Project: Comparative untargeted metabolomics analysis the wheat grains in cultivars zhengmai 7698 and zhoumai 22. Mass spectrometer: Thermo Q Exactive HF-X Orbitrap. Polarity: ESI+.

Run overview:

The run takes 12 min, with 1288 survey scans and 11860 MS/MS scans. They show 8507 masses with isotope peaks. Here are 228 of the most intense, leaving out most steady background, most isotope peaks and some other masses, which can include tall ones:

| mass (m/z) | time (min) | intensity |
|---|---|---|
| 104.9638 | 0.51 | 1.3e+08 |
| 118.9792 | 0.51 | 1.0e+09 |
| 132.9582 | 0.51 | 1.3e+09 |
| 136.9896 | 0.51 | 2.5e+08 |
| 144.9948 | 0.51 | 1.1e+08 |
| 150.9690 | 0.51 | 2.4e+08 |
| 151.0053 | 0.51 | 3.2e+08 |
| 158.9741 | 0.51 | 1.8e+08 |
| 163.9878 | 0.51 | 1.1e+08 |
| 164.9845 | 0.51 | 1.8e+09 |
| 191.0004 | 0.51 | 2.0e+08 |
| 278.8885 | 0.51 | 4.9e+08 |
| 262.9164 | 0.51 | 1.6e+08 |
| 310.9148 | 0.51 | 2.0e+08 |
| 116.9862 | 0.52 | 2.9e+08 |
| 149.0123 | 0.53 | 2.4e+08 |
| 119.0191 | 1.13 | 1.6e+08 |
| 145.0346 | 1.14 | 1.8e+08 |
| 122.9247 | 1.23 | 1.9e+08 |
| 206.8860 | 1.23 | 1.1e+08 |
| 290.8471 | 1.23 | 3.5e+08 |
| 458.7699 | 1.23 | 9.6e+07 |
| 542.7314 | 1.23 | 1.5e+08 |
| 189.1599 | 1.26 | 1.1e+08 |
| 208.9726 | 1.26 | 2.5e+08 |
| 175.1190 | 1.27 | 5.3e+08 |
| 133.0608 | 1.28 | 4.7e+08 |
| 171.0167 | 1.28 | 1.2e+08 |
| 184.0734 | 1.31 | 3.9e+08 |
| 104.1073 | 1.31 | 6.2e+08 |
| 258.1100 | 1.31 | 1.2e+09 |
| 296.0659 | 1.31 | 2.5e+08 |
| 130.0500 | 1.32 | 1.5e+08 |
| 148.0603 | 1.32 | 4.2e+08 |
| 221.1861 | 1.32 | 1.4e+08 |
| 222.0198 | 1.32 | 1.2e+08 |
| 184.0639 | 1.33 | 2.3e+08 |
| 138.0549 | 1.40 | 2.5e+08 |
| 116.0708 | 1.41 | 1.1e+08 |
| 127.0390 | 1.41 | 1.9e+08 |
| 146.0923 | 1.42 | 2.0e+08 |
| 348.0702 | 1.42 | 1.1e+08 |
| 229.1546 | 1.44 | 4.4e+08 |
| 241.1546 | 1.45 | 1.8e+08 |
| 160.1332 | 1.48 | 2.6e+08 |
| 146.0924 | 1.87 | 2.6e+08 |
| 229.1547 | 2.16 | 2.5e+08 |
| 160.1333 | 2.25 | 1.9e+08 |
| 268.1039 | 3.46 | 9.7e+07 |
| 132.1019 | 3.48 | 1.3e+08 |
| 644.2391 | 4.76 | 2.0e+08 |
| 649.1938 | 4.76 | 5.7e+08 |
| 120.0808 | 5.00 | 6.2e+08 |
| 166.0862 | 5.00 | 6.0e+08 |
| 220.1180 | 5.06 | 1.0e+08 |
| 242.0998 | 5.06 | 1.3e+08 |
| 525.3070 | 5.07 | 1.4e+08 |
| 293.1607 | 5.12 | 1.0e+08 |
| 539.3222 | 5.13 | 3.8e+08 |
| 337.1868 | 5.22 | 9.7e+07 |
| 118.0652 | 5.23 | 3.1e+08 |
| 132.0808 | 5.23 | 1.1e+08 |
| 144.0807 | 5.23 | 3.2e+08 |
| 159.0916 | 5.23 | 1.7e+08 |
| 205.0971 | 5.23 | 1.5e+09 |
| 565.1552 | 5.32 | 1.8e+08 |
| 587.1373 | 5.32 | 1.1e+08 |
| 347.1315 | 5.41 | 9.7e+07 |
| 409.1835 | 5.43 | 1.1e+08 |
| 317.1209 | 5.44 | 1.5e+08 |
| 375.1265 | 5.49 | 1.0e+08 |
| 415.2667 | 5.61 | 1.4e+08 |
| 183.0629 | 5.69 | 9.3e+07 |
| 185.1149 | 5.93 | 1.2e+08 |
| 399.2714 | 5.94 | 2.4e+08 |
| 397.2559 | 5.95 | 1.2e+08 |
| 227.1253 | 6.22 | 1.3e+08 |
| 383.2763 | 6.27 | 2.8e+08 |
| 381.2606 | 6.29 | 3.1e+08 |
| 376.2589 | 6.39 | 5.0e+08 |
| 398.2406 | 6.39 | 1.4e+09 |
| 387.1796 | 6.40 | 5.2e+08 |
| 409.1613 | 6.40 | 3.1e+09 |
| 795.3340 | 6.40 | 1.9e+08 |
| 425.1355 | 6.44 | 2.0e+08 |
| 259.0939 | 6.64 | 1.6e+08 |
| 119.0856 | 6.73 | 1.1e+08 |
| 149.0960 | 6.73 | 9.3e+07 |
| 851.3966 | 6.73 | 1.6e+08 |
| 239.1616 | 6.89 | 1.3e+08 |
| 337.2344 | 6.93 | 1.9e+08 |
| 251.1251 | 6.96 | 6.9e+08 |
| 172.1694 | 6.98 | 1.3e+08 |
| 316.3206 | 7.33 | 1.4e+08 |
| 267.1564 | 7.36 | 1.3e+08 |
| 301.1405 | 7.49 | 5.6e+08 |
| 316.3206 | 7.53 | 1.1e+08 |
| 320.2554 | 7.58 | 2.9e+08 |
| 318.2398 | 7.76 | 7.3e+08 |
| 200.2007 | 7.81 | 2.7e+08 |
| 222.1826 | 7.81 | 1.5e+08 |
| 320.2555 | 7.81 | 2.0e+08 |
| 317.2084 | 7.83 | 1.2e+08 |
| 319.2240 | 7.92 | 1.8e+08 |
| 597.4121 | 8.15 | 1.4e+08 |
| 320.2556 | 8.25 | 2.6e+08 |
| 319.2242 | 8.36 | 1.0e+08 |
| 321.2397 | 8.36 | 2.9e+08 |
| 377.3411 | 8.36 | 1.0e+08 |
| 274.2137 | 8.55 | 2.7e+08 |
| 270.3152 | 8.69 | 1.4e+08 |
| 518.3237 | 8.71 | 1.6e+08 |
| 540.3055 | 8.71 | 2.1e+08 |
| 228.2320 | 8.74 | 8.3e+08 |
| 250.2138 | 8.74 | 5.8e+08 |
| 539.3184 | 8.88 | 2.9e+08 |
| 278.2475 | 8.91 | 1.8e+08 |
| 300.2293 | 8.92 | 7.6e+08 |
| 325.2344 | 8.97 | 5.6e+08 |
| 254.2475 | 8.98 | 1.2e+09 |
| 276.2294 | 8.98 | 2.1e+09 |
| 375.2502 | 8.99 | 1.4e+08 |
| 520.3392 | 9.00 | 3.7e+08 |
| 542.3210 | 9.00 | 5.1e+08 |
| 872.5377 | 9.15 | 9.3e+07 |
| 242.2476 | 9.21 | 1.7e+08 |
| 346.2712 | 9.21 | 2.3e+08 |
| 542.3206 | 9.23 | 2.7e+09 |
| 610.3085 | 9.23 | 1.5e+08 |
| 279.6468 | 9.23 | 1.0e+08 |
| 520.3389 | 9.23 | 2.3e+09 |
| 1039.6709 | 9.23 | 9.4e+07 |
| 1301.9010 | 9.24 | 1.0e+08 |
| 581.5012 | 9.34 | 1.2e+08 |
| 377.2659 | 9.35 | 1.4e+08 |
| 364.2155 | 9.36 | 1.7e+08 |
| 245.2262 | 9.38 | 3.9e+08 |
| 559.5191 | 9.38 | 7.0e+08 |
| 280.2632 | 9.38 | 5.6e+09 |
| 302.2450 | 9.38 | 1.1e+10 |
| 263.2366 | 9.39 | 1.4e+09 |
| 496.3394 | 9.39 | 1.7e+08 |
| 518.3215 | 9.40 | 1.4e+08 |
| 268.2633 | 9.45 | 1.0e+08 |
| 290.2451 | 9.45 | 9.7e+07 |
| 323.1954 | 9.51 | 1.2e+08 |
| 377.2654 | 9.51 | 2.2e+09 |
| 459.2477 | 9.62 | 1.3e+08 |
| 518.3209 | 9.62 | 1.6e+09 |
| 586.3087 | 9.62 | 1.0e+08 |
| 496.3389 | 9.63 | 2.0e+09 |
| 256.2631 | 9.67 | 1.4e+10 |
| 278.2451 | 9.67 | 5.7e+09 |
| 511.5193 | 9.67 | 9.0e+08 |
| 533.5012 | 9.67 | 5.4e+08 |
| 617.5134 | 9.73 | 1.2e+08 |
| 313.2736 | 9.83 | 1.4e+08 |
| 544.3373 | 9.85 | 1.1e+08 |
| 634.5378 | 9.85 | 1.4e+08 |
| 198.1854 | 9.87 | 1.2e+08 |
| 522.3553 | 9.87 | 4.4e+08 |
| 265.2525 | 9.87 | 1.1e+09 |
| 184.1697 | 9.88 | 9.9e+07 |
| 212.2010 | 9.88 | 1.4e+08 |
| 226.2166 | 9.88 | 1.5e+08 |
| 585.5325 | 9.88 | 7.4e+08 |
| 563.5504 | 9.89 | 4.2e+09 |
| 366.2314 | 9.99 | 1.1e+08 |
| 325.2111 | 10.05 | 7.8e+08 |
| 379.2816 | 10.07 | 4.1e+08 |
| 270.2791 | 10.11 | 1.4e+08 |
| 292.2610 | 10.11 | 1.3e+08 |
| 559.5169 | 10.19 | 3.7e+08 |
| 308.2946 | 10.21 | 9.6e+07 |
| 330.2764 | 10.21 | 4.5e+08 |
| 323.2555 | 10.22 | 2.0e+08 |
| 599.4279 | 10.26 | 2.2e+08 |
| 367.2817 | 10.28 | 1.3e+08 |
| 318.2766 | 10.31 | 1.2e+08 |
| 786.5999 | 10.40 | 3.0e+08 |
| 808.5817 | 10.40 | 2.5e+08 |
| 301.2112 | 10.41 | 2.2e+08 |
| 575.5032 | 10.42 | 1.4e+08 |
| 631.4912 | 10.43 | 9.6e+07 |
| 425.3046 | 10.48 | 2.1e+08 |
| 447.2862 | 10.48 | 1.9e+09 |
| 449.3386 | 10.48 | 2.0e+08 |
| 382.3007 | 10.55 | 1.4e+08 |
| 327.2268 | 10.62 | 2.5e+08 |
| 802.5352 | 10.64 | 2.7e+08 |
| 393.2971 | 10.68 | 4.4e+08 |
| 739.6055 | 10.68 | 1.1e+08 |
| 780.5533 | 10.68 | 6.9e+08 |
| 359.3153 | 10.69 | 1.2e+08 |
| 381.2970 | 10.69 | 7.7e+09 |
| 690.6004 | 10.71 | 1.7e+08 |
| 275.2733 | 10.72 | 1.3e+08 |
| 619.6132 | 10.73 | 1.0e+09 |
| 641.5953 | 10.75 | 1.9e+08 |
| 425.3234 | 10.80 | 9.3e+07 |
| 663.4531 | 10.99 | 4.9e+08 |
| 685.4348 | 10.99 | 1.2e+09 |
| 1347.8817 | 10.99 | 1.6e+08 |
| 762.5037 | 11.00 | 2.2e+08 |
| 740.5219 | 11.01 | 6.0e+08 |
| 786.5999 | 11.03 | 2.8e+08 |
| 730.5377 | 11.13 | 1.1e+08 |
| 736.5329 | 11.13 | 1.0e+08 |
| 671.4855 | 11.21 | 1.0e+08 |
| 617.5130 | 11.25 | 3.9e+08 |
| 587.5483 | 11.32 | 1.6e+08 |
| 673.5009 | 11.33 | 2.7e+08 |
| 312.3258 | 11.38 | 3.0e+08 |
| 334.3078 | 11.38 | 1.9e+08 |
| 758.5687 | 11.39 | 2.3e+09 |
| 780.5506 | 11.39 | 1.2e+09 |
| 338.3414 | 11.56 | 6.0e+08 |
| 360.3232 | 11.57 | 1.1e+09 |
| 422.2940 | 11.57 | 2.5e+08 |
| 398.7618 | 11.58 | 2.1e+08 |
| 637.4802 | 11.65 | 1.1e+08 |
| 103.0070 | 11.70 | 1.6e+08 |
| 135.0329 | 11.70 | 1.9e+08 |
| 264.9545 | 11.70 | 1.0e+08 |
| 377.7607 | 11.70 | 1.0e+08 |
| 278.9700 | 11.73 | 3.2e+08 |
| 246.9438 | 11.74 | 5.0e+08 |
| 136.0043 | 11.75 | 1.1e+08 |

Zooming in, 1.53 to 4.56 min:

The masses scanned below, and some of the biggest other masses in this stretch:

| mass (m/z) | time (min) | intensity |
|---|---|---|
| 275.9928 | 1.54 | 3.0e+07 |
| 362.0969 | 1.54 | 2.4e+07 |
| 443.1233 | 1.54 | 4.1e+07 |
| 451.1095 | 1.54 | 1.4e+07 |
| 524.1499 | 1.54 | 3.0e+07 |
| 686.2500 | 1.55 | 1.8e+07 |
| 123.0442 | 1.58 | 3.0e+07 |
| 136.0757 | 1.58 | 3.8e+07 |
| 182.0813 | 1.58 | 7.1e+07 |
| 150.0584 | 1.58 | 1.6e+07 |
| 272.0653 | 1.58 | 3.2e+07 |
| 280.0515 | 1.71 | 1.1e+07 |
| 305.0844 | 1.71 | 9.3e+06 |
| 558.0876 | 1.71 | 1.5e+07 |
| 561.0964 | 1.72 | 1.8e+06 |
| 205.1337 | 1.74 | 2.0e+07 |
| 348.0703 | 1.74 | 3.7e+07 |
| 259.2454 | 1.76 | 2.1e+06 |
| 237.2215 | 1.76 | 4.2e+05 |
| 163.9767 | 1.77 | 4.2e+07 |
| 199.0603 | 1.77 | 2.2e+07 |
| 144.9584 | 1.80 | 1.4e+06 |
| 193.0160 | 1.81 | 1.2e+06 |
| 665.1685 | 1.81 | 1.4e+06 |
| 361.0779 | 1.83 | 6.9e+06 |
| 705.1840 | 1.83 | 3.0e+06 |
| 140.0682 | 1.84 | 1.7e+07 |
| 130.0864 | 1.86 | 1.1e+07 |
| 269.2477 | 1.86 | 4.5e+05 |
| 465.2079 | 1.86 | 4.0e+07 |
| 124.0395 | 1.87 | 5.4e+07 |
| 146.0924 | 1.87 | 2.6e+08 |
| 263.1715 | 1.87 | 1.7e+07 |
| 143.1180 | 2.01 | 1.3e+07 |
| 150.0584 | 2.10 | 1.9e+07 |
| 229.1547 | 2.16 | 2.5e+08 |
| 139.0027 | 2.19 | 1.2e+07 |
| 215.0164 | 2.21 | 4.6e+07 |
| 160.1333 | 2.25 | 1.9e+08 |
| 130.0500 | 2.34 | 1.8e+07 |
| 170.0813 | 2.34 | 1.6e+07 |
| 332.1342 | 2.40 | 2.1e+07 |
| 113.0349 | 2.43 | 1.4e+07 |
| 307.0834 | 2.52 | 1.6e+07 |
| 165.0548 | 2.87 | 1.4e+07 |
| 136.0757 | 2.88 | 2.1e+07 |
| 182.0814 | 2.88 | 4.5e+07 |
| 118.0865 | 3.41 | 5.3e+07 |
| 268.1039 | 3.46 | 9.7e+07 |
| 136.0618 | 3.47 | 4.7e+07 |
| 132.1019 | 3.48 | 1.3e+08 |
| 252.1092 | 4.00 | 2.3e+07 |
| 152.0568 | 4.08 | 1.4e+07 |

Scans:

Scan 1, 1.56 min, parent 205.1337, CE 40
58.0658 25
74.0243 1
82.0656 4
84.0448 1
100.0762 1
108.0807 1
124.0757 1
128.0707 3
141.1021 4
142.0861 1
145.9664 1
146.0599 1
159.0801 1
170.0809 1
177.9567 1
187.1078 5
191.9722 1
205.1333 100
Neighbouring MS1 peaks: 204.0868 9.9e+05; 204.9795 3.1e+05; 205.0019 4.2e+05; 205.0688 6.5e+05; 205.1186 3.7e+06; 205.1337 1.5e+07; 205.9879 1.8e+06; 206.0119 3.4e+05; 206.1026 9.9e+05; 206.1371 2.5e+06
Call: C12H17N2O+; most likely C12H16N2O as [M+H]+. No structure assigned. (p = 0.89).
Possible structures for C12H16N2O [M+H]+ (probability):
0.28 N-Methylcytisine, CN1CC2CC(C1)c1cccc(=O)n1C2
0.72 something else
Peaks:
58.0658: C3H8N+
82.0656: C5H8N+
124.0757: C7H10NO+ (loss of C5H7N)
141.1021: C7H13N2O+ (loss of C5H4)
205.1333: precursor

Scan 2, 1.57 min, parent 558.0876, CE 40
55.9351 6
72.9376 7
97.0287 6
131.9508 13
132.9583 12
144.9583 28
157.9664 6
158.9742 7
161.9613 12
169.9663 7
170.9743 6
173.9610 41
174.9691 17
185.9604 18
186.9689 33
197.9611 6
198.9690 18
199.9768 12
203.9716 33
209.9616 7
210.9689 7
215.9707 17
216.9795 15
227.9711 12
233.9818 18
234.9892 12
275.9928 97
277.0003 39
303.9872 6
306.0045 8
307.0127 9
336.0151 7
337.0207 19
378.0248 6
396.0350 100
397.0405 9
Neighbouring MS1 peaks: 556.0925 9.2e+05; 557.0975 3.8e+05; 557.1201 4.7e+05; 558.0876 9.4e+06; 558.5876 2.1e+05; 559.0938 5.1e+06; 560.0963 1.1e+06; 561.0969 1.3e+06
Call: Reads as inorganic or metal-containing ion. (p = 0.80)

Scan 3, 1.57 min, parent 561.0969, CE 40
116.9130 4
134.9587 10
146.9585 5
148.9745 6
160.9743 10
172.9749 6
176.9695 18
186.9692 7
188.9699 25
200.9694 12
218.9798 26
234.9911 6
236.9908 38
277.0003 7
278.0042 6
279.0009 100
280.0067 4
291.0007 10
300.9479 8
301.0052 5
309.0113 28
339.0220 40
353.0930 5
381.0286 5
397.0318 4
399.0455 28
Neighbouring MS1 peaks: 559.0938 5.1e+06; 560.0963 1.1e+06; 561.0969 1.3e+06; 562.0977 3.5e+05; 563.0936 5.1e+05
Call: Losses from the precursor: C6H10O5 to 399.0455, C12H20O10 to 236.9908. No formula scored well. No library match.

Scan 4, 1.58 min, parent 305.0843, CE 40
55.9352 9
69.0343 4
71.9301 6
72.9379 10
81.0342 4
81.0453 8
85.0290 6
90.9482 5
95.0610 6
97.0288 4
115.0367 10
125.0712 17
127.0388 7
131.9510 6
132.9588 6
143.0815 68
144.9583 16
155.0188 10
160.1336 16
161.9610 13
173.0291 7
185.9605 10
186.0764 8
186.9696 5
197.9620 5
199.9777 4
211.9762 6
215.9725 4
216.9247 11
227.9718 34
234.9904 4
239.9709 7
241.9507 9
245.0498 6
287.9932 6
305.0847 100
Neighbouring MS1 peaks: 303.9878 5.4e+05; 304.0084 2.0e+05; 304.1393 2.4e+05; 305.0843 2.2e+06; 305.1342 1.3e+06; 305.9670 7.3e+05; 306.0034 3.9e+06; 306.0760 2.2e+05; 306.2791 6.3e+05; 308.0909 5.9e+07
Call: Low-mass fragments fit 143.0815 C6H11N2O2+, 125.0712 C6H9N2O+, 97.0288 C5H5O2+, 95.0610 C5H7N2+, 85.0290 C4H5O2+, 81.0453 C4H5N2+, 81.0342 C5H5O+, 69.0343 C4H5O+. No formula scored well. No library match.

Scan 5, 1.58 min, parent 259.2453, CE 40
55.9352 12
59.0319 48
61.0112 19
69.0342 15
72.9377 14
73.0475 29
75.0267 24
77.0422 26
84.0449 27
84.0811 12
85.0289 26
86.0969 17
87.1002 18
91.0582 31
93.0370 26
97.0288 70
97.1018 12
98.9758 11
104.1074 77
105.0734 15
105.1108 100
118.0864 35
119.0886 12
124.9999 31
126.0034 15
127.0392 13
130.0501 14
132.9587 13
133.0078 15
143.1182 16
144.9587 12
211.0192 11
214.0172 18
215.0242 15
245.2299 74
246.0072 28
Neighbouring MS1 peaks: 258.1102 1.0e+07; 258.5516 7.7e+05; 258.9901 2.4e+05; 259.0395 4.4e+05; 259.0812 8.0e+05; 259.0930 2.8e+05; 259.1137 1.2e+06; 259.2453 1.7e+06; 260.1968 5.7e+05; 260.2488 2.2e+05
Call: No formula scored well. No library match. The spectrum may be mixed.

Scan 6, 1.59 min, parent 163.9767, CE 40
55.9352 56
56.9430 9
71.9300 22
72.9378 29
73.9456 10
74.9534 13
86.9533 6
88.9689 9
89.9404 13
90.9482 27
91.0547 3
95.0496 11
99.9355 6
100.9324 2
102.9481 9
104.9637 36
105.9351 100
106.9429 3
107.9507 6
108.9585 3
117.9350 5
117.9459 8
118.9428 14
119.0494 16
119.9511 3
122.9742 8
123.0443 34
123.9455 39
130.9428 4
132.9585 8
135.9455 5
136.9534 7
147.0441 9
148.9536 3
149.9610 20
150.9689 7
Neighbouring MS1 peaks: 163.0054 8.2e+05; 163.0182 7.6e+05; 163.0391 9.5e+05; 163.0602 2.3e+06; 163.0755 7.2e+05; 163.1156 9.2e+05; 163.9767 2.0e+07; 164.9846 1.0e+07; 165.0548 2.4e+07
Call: Reads as inorganic or metal-containing ion. (p = 0.80)

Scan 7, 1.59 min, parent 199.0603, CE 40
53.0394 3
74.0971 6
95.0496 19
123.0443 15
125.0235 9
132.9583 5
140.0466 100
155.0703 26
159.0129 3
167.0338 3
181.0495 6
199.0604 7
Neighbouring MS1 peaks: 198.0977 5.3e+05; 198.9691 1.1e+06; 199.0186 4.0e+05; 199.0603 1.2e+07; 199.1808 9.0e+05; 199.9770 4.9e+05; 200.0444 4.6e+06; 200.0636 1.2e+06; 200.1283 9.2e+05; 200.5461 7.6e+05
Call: Syringic acid, C9H10O5, [M+H]+, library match (level 2). SMILES COc1cc(C(=O)O)cc(OC)c1O.
Peaks:
53.0394: C4H5+
95.0496: C6H7O+
123.0443: C7H7O2+ (loss of C2H4O3)
125.0235: C6H5O3+ (loss of C3H6O2)
140.0466: C7H8O3+•
155.0703: C8H11O3+ (loss of CO2)
167.0338: C8H7O4+ (loss of CH4O)
181.0495: C9H9O4+ (loss of H2O)
199.0604: precursor

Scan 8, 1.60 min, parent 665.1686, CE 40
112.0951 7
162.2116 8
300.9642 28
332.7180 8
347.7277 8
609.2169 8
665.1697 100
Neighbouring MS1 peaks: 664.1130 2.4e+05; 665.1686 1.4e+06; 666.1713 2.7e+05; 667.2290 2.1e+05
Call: Composition C25H38KO18+; not identified further. This ion alone may not settle the call.

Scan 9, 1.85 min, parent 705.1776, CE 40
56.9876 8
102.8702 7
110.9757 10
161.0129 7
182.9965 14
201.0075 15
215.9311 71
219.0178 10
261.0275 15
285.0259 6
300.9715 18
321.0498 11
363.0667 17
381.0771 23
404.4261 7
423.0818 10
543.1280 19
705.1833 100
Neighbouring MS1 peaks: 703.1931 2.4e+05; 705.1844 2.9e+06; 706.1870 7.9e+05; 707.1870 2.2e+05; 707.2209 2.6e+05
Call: Formula only (level 4): C23H38N4O17P2, [M+H]+.
Peaks:
161.0129: C2H11O4P2+
182.9965: C6H4N2O3P+
261.0275: C8H10N2O6P+
705.1833: precursor

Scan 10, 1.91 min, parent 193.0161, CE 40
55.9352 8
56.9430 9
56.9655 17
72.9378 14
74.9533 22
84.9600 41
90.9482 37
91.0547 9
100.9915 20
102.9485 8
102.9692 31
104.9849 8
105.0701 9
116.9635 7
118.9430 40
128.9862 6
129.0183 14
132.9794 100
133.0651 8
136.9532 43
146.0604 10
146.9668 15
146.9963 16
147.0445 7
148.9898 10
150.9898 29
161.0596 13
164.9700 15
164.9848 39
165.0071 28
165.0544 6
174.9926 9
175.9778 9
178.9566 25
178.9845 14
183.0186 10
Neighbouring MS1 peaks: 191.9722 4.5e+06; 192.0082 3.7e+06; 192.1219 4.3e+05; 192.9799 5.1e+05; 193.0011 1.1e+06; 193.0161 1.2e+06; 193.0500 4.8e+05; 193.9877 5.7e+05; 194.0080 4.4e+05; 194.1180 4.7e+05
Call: Reads as inorganic or metal-containing ion. (p = 0.80) The spectrum may be mixed.

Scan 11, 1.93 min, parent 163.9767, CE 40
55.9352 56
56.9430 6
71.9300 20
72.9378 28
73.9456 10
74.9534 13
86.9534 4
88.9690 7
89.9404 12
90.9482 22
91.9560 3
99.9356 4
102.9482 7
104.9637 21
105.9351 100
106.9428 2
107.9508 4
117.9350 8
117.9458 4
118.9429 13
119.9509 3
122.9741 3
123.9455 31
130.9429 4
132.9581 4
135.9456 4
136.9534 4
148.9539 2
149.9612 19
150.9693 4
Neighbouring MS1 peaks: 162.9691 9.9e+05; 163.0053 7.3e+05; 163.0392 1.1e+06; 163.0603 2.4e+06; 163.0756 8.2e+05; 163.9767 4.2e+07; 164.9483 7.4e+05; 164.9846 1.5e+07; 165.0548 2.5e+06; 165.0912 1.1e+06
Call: Reads as inorganic or metal-containing ion. (p = 0.80)

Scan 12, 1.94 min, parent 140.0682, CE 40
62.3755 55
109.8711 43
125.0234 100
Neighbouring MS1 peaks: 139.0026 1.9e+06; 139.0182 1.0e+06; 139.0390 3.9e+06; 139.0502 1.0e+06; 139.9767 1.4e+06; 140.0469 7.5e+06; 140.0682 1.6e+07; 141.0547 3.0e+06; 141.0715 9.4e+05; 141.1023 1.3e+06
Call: Composition C5H11NNaO2+; not identified further. Possibly formed in the source. Much of the strong signal is not assigned to this ion.

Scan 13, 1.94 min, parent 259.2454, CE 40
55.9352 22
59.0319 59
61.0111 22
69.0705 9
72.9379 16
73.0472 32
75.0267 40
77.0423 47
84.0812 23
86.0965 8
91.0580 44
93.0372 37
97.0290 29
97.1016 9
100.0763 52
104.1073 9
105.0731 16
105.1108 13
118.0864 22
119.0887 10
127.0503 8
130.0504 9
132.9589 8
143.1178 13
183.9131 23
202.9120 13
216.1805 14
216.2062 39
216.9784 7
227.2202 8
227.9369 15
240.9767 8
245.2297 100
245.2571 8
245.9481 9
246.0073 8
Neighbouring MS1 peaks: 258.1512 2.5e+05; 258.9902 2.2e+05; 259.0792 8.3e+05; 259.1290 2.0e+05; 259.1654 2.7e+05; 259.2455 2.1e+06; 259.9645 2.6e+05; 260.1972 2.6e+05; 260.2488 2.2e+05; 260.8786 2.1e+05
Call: No formula scored well. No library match.

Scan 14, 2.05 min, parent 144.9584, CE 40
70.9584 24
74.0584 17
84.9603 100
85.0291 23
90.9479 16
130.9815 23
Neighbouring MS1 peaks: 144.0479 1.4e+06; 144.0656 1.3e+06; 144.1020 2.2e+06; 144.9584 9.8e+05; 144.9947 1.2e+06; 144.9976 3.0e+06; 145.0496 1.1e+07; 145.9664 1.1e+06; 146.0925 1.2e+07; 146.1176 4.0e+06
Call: Reads as inorganic or metal-containing ion. (p = 0.80) The spectrum may be mixed.

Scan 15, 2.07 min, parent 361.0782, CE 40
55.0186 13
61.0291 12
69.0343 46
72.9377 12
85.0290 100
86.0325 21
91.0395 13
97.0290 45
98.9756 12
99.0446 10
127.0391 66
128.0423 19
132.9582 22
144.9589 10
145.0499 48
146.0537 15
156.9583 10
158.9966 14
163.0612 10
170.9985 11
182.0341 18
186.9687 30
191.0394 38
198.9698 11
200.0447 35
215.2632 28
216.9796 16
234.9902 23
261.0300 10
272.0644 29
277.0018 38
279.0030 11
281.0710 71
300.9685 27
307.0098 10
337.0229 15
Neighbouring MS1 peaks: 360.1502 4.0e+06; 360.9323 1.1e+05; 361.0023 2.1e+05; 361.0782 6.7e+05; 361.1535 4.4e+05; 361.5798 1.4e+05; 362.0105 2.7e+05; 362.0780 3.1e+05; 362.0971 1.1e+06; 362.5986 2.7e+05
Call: Low-mass fragments fit 99.0446 C5H7O2+, 97.0290 C5H5O2+, 91.0395 C3H7O3+, 85.0290 C4H5O2+, 69.0343 C4H5O+, 61.0291 C2H5O2+, 55.0186 C3H3O+. No formula scored well. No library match. The spectrum may be mixed.

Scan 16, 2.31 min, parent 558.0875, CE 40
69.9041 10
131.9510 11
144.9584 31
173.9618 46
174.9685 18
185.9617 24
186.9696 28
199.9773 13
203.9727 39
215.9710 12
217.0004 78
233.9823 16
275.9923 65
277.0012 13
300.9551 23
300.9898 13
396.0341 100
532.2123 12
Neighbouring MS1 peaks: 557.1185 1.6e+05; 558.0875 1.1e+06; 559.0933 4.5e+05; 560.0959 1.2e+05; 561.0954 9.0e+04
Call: Reads as inorganic or metal-containing ion. (p = 0.80)

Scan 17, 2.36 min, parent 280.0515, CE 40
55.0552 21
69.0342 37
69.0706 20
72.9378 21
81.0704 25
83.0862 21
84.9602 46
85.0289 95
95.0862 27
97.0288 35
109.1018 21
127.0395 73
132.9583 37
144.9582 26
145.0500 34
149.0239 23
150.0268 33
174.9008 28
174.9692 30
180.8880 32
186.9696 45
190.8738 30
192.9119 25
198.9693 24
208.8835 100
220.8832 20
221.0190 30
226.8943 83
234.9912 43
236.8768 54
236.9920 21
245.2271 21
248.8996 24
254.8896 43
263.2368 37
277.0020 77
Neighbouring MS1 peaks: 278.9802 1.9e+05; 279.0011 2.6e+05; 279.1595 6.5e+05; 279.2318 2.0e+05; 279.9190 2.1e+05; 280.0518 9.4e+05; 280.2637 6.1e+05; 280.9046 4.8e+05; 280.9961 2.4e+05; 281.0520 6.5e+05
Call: Low-mass fragments fit 69.0706 C5H9+, 69.0342 C4H5O+. No formula scored well. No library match. The spectrum may be mixed.

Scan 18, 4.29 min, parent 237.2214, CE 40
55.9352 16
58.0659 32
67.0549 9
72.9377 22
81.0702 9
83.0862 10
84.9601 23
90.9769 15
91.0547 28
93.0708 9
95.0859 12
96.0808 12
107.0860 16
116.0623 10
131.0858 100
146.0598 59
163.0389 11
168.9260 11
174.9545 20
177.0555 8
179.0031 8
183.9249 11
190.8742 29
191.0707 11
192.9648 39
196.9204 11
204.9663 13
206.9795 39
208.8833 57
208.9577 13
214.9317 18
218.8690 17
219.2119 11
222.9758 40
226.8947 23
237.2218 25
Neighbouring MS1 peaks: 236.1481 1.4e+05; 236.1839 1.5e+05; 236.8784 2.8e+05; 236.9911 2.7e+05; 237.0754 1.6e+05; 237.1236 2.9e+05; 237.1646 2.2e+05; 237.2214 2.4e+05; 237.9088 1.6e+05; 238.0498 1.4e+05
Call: Low-mass fragments fit 107.0860 C8H11+, 95.0859 C7H11+, 93.0708 C7H9+, 83.0862 C6H11+, 81.0702 C6H9+, 67.0549 C5H7+. No formula scored well. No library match. The spectrum may be mixed.

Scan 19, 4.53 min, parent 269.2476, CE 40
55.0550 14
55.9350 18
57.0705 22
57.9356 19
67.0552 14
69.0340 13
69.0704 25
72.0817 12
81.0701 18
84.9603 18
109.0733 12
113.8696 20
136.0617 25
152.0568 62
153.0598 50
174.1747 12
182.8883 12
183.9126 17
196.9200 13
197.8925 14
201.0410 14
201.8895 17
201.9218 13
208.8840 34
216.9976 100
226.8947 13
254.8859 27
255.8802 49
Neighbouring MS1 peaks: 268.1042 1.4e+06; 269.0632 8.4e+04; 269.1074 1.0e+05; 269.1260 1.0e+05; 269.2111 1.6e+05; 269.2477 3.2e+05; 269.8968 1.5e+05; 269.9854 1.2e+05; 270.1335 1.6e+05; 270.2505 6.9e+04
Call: Best ion formula, uncertain: C17H33O2+. Much of the strong signal is not assigned to this ion. The spectrum may be mixed.

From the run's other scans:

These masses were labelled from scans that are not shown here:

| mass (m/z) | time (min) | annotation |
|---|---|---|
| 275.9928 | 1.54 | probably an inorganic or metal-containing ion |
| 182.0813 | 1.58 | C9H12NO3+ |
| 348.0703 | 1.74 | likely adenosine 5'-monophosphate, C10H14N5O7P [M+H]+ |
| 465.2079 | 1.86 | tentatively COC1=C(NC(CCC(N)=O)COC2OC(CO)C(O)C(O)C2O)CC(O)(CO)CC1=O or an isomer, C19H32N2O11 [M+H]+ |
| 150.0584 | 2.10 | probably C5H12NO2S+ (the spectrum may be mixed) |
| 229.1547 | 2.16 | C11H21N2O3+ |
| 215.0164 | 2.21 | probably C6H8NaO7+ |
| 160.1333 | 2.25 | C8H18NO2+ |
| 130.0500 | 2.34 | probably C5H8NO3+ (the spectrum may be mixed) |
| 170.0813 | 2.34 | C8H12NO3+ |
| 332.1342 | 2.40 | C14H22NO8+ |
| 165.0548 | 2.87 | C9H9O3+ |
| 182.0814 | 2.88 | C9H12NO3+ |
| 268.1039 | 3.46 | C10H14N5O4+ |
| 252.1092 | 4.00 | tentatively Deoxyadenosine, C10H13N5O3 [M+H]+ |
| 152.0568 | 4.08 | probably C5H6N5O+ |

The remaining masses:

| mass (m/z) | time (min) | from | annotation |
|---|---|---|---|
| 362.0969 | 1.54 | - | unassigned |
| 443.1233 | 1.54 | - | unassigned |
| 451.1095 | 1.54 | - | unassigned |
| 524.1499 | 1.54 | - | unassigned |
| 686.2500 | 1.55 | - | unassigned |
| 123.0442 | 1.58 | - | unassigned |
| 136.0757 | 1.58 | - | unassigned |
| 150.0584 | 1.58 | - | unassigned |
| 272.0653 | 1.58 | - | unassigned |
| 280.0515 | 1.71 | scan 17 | unassigned |
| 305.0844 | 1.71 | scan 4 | unassigned |
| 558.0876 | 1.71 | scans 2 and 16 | probably an inorganic or metal-containing ion |
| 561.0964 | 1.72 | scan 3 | unassigned |
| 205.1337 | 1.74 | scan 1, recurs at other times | probably C12H16N2O [M+H]+ (perhaps background, or a peak's tail) |
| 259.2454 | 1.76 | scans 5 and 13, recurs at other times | unassigned (perhaps background, or a peak's tail) |
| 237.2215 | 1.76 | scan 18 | unassigned |
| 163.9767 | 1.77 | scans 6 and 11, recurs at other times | probably an inorganic or metal-containing ion (perhaps background, or a peak's tail) |
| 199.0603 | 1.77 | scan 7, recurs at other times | putatively Syringic acid, C9H10O5 [M+H]+ (perhaps background, or a peak's tail) |
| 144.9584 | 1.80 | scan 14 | probably an inorganic or metal-containing ion |
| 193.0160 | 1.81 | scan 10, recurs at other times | probably an inorganic or metal-containing ion (perhaps background, or a peak's tail) |
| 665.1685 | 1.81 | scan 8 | probably C25H38KO18+ |
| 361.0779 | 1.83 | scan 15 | unassigned |
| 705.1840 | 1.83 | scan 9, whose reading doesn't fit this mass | unassigned |
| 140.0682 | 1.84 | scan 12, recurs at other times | probably C5H11NNaO2+ (the spectrum may be mixed) (perhaps background, or a peak's tail) |
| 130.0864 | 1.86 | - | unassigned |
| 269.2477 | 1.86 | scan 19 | tentatively C17H33O2+ (the spectrum may be mixed) |
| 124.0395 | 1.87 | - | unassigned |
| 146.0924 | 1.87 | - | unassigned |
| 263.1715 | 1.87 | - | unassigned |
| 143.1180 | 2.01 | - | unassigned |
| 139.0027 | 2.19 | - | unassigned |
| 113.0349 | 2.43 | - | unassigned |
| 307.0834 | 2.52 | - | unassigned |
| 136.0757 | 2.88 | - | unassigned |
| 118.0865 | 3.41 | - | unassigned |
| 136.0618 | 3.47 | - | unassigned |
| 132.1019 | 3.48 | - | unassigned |